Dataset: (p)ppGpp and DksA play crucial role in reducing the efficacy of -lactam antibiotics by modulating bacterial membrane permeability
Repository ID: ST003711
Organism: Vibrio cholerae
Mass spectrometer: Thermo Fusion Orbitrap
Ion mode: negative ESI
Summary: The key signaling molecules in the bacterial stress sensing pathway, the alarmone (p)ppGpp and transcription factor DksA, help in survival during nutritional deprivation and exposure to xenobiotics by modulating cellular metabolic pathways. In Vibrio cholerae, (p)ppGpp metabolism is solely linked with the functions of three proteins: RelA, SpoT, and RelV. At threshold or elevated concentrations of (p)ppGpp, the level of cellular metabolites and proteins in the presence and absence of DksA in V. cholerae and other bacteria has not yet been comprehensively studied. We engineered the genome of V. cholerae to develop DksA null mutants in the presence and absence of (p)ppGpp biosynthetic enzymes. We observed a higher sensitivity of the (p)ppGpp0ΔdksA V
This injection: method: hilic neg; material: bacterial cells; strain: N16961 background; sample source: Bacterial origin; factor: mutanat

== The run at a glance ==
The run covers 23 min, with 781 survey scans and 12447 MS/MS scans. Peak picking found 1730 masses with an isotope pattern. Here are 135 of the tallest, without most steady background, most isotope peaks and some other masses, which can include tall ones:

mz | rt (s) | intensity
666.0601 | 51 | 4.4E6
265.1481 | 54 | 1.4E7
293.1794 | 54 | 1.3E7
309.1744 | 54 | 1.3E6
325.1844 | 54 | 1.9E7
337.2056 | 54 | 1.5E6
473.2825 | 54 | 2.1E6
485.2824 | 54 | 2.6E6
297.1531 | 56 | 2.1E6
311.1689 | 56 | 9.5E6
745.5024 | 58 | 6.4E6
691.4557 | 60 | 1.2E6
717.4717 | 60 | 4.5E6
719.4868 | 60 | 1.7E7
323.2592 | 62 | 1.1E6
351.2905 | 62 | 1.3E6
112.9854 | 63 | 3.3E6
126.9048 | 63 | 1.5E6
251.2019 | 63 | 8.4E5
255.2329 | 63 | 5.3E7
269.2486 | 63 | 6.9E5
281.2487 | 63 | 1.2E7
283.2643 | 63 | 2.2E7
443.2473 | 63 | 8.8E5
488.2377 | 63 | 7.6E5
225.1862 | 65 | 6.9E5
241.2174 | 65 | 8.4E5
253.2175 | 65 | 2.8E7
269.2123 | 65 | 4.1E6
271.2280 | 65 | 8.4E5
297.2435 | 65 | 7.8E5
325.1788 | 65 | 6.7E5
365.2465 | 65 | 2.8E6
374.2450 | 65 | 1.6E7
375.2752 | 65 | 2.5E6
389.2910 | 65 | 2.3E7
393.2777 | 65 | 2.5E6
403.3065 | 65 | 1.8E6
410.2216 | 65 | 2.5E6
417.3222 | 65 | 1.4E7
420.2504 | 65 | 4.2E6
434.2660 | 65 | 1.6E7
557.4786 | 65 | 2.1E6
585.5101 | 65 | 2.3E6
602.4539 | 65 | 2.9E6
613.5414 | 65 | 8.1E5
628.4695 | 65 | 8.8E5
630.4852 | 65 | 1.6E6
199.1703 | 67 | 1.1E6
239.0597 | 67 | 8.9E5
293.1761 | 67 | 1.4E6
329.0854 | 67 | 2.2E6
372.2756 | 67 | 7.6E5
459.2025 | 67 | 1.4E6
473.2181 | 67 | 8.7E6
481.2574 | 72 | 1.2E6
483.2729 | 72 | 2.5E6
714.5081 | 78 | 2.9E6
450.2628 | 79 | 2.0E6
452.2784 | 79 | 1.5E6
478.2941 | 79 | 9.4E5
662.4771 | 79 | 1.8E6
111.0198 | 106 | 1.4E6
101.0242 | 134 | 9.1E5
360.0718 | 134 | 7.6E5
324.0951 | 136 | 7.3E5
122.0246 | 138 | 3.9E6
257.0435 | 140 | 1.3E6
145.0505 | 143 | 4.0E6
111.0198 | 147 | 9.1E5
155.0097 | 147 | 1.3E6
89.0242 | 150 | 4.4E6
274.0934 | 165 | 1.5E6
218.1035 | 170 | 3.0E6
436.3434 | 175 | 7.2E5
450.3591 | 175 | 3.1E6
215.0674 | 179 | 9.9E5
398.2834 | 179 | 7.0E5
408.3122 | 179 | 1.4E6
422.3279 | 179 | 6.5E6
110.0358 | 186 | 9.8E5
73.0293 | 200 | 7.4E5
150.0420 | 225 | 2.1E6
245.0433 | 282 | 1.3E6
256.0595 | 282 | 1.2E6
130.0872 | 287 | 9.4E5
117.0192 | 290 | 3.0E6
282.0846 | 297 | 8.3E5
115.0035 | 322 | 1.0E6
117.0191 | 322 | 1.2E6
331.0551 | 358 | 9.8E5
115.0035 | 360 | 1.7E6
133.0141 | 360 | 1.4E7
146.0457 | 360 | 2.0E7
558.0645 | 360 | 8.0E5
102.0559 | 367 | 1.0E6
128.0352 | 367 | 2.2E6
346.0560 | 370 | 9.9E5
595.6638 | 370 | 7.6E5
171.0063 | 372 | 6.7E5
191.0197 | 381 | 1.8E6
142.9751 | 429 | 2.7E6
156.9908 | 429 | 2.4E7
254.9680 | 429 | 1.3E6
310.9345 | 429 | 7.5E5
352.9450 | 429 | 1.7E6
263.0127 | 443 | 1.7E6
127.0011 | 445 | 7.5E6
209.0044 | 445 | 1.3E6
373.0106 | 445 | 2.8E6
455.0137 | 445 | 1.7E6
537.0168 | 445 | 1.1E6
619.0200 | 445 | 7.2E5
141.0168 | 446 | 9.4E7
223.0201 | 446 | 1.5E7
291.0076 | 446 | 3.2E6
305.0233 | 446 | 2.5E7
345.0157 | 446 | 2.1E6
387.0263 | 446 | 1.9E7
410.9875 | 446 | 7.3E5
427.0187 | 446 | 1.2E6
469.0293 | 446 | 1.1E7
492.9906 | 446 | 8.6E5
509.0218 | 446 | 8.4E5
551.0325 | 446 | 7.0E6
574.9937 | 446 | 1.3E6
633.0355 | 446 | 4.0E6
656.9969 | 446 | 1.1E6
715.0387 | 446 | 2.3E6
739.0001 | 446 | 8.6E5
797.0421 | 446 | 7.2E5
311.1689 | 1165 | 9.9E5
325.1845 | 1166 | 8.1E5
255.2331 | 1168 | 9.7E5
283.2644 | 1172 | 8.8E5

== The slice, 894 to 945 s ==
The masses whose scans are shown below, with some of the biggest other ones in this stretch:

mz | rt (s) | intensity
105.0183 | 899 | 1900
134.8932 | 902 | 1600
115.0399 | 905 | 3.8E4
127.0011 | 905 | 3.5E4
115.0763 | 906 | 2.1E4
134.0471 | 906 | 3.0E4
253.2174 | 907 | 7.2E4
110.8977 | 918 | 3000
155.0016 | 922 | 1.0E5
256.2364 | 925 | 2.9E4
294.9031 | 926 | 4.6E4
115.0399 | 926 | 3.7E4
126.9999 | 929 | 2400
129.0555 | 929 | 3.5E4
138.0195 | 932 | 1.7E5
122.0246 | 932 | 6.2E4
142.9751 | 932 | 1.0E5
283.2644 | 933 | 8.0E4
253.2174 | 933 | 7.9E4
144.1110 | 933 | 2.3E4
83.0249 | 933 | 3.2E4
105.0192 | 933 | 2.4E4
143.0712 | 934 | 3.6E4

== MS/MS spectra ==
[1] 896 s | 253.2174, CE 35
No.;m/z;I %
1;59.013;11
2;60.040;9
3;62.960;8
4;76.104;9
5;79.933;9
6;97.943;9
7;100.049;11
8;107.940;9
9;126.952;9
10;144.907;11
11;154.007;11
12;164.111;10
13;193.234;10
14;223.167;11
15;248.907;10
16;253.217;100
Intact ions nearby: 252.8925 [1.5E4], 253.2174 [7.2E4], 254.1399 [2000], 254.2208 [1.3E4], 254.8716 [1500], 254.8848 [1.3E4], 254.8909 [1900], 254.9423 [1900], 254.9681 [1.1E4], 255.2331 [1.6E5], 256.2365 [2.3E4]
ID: Tentative composition C16H29O2-. This scan alone may not settle the call.

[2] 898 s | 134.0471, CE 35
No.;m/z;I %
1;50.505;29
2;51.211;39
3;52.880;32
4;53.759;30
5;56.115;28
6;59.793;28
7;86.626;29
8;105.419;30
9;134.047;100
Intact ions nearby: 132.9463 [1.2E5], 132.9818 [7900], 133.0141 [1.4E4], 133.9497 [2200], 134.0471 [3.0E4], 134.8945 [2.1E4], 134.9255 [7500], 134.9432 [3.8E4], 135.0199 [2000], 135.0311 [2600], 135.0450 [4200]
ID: Composition C5H4N5-; not identified further. This scan alone may not settle the call. Much of the strong signal is not assigned to this ion.

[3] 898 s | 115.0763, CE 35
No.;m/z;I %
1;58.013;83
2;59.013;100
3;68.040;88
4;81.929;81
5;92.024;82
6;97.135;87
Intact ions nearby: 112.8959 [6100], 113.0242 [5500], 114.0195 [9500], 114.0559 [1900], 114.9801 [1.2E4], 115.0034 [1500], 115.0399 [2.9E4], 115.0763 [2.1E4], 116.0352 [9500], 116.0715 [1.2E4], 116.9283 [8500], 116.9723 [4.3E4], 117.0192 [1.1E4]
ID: Tentative composition C6H11O2-. Much of the strong signal is not assigned to this ion. The spectrum may be mixed.

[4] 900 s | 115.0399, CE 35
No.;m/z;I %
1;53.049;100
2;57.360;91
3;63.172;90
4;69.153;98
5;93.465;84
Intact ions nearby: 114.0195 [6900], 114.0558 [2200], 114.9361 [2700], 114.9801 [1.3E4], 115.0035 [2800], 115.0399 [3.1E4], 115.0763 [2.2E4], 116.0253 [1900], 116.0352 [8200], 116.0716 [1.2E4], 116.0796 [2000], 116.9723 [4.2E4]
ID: Composition C5H7O3-; not identified further. This scan alone may not settle the call. Much of the strong signal is not assigned to this ion. The spectrum may be mixed.

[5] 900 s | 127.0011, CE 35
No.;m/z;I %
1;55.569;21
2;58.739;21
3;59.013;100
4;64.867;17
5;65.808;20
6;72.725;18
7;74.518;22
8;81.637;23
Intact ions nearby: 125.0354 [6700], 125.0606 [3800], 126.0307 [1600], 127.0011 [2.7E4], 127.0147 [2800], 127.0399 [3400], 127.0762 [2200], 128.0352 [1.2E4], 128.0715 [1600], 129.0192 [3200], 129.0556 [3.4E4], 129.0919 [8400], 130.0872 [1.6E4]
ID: Composition C3H4NaO4-; not identified further. This ion alone may not settle the call. Much of the strong signal is not assigned to this ion.

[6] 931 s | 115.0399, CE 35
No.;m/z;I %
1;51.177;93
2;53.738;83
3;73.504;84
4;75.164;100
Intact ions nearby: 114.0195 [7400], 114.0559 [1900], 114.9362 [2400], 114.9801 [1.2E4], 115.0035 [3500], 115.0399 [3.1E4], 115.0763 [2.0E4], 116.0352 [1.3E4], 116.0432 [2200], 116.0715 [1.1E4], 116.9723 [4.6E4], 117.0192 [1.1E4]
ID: Composition C5H7O3-; not identified further. This scan alone may not settle the call. Much of the strong signal is not assigned to this ion. The spectrum may be mixed.

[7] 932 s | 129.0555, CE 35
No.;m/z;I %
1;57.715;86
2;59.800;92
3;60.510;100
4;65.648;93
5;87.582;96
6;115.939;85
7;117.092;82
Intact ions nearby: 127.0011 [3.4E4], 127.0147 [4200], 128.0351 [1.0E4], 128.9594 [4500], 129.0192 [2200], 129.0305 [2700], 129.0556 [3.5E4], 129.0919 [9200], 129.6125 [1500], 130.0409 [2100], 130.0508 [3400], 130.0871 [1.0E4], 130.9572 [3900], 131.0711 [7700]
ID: Tentative composition C6H9O3-. This scan alone may not settle the call. Much of the strong signal is not assigned to this ion.

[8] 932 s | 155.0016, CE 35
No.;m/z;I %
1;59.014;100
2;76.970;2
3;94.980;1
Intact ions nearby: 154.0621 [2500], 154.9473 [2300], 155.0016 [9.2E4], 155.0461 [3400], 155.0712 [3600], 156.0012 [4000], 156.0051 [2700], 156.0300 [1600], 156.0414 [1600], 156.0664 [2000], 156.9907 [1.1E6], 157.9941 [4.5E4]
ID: Tentative composition C3H7O5S-. This spectrum alone may not be enough to confirm it. (p = 0.78).
Candidates for C3H8O5S [M-H]-, with the chance of each:
- 45% LLQ, O=S(=O)(O)CC(O)CO
- 3% 2,2-dihydroxypropane-1-sulfonic acid, CC(O)(O)CS(=O)(=O)O
- 52% something else
Fragment ions:
- 59.014: C2H3O2- loss of CH4O3S

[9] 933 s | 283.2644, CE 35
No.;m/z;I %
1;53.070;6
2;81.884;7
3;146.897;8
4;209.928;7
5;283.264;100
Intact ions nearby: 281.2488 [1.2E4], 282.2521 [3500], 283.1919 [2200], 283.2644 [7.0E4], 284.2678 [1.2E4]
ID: Tentative composition C18H35O2-.

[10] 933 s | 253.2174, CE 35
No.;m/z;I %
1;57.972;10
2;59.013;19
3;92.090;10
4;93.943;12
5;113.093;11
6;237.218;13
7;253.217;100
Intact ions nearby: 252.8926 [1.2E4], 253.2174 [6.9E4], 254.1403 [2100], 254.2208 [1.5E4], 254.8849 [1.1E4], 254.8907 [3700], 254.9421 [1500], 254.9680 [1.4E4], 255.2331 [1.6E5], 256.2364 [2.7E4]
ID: Tentative composition C16H29O2-.

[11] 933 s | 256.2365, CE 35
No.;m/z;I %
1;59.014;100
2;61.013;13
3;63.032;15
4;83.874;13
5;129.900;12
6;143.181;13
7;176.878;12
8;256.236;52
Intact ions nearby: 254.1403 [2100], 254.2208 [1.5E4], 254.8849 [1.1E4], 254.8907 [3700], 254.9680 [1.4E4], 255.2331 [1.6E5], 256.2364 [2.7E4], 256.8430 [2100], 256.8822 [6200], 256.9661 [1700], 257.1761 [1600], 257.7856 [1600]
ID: Composition C16H31O2-; not identified further. What was isolated is the M+1 isotope of that ion. (p = 0.98)

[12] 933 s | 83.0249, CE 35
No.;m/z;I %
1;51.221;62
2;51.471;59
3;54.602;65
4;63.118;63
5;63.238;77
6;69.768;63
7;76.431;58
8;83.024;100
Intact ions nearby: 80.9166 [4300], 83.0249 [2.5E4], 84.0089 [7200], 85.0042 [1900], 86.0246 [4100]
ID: Tentative composition C3H3N2O-. This scan alone may not settle the call. Much of the strong signal is not assigned to this ion.

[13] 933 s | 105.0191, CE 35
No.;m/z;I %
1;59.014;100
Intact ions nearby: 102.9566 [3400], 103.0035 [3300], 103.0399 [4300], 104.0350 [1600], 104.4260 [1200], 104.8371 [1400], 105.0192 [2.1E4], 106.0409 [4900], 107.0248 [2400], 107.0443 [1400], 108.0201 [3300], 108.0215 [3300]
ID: Composition C3H5O4-; not identified further. This scan alone may not settle the call. (p = 0.98).
Fragment ions:
- 59.014: C2H3O2- loss of CH2O2

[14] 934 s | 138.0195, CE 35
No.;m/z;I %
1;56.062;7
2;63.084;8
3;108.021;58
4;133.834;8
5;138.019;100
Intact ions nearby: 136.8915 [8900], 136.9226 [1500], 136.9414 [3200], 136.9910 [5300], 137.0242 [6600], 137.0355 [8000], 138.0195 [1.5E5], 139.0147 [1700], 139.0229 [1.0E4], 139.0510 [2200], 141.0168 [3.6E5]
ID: C6H4NO3-; most likely C6H5NO3 as [M-H]-. No structure assigned.

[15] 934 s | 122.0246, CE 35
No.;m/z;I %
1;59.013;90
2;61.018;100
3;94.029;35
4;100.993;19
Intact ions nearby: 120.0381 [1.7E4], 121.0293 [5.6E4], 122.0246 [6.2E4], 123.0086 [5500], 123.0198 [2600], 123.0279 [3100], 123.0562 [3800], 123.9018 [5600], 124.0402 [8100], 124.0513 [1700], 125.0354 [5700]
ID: C6H4NO2-; most likely C6H5NO2 as [M-H]-. No structure assigned.

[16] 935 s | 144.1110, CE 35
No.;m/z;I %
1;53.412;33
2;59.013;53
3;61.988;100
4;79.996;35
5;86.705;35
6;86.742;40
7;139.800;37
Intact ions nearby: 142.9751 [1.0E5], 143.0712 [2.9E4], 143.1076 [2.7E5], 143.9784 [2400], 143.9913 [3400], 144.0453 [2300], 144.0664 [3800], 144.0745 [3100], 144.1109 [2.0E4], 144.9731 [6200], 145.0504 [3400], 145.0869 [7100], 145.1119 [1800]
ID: Tentative composition C8H15O2-. What was isolated is the M+1 isotope of that ion.

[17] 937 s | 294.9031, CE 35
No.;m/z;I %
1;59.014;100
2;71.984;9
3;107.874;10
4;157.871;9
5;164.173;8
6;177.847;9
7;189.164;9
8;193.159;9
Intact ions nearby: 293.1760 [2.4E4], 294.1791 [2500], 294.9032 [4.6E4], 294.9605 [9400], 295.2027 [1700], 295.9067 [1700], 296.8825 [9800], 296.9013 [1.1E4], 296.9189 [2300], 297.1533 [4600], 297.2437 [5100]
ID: Probably not a sample metabolite as such: salt cluster ion, C4H6O8ClK2-. This scan alone may not settle the call. (p = 0.93)

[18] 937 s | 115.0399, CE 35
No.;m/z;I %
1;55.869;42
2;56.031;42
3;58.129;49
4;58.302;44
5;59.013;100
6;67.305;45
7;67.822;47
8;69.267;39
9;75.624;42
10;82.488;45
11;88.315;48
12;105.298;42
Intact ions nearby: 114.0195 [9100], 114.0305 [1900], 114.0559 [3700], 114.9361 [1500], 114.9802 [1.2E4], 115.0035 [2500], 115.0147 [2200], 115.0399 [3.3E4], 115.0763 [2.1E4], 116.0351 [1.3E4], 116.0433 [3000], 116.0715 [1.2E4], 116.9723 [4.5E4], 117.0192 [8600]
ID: Composition C5H7O3-; not identified further. This scan alone may not settle the call. Much of the strong signal is not assigned to this ion. The spectrum may be mixed.

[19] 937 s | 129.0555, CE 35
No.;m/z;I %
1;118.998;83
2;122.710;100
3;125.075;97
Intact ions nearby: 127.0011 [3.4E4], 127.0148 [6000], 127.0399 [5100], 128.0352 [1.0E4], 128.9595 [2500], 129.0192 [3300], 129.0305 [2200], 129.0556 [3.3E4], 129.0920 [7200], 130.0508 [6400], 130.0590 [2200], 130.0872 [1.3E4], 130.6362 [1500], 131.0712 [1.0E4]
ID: Composition C6H9O3-; not identified further. This scan alone may not settle the call. Much of the strong signal is not assigned to this ion.

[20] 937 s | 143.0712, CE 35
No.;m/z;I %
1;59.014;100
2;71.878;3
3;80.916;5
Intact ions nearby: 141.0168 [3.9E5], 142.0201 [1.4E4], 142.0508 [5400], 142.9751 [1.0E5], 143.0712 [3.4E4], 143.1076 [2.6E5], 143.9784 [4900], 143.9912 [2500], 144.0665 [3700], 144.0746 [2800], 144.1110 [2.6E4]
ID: Tentative composition C7H11O3-. (p = 0.83) The spectrum may be mixed.
Fragment ions:
- 59.014: C2H3O2- loss of C5H8O

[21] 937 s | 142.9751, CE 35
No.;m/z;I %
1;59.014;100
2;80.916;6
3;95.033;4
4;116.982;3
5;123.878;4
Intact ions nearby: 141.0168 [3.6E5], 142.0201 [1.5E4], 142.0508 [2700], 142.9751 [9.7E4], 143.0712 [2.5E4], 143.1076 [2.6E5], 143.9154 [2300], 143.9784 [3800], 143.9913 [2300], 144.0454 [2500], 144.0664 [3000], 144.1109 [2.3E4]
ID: Tentative composition C2H4ClO5-. This ion alone may not settle the call. (p = 0.74) The spectrum may be mixed.

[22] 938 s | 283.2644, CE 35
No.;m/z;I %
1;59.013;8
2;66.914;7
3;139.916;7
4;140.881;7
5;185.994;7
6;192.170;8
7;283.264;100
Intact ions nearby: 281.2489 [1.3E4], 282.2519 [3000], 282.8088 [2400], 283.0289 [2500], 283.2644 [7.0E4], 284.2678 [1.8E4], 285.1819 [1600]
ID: Tentative composition C18H35O2-.

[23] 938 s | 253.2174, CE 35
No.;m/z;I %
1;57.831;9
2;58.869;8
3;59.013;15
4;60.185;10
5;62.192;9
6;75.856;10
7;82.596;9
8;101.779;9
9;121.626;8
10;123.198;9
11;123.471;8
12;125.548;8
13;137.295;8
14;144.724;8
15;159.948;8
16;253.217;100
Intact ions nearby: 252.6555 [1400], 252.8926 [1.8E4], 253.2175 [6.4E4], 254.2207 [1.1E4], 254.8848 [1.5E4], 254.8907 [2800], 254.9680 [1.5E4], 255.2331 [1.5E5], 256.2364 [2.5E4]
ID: Tentative composition C16H29O2-. This scan alone may not settle the call.

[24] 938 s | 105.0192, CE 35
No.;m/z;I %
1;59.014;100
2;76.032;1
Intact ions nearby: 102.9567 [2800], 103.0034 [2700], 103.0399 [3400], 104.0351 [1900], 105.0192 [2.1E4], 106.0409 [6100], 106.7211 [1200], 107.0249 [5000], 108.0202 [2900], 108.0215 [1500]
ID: Tentative composition C3H5O4-. (p = 0.89).
Fragment ions:
- 59.014: C2H3O2- loss of CH2O2

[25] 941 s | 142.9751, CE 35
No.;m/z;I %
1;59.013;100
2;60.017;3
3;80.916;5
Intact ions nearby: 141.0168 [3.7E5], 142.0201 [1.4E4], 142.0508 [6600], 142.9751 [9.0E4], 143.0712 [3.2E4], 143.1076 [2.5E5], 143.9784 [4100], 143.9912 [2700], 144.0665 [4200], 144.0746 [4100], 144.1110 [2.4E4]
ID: Tentative composition C2H4ClO5-. This ion alone may not settle the call. (p = 0.77) The spectrum may be mixed.

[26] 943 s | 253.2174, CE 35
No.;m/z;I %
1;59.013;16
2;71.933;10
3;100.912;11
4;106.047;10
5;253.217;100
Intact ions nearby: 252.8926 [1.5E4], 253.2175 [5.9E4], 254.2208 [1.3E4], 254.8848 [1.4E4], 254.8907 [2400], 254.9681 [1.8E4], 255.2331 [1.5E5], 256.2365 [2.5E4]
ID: Tentative composition C16H29O2-. This scan alone may not settle the call.

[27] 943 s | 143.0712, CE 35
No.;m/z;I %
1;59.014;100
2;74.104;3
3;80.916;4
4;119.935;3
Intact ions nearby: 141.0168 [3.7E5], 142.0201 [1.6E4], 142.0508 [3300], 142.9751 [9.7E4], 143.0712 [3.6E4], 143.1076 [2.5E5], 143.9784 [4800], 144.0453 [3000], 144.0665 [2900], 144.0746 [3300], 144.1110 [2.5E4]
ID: Tentative composition C7H11O3-. (p = 0.83) The spectrum may be mixed.
Fragment ions:
- 59.014: C2H3O2- loss of C5H8O

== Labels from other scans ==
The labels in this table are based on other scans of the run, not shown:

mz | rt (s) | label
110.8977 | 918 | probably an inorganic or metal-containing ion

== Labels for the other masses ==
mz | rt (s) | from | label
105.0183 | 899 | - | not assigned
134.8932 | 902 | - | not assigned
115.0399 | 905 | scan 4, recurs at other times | probably C5H7O3- (the spectrum may be mixed) (perhaps background, or a peak's tail)
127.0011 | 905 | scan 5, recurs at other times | probably C3H4NaO4- (the spectrum may be mixed) (perhaps background, or a peak's tail)
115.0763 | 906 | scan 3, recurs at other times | tentatively C6H11O2- (the spectrum may be mixed) (perhaps background, or a peak's tail)
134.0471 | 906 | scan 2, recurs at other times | probably C5H4N5- (the spectrum may be mixed) (perhaps background, or a peak's tail)
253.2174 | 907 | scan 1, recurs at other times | tentatively C16H29O2- (perhaps background, or a peak's tail)
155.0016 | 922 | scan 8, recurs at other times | tentatively C3H7O5S- (perhaps background, or a peak's tail)
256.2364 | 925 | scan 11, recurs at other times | perhaps an isotope peak of C16H31O2- (perhaps background, or a peak's tail)
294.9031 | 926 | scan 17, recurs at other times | probably a salt cluster ion (perhaps background, or a peak's tail)
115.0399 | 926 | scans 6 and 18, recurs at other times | probably C5H7O3- (the spectrum may be mixed) (perhaps background, or a peak's tail)
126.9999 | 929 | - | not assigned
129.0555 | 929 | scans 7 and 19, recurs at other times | tentatively C6H9O3- (the spectrum may be mixed) (perhaps background, or a peak's tail)
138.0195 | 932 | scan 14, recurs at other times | probably C6H5NO3 [M-H]- (perhaps background, or a peak's tail)
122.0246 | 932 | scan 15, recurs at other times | probably C6H5NO2 [M-H]- (perhaps background, or a peak's tail)
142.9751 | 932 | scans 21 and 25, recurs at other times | tentatively C2H4ClO5- (the spectrum may be mixed) (perhaps background, or a peak's tail)
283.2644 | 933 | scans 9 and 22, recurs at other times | tentatively C18H35O2- (perhaps background, or a peak's tail)
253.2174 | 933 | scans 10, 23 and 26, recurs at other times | tentatively C16H29O2- (perhaps background, or a peak's tail)
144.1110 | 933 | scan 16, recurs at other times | perhaps an isotope peak of C8H15O2- (perhaps background, or a peak's tail)
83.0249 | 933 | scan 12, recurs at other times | tentatively C3H3N2O- (the spectrum may be mixed) (perhaps background, or a peak's tail)
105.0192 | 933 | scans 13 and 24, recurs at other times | probably C3H5O4- (perhaps background, or a peak's tail)
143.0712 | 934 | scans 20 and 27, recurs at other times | tentatively C7H11O3- (the spectrum may be mixed) (perhaps background, or a peak's tail)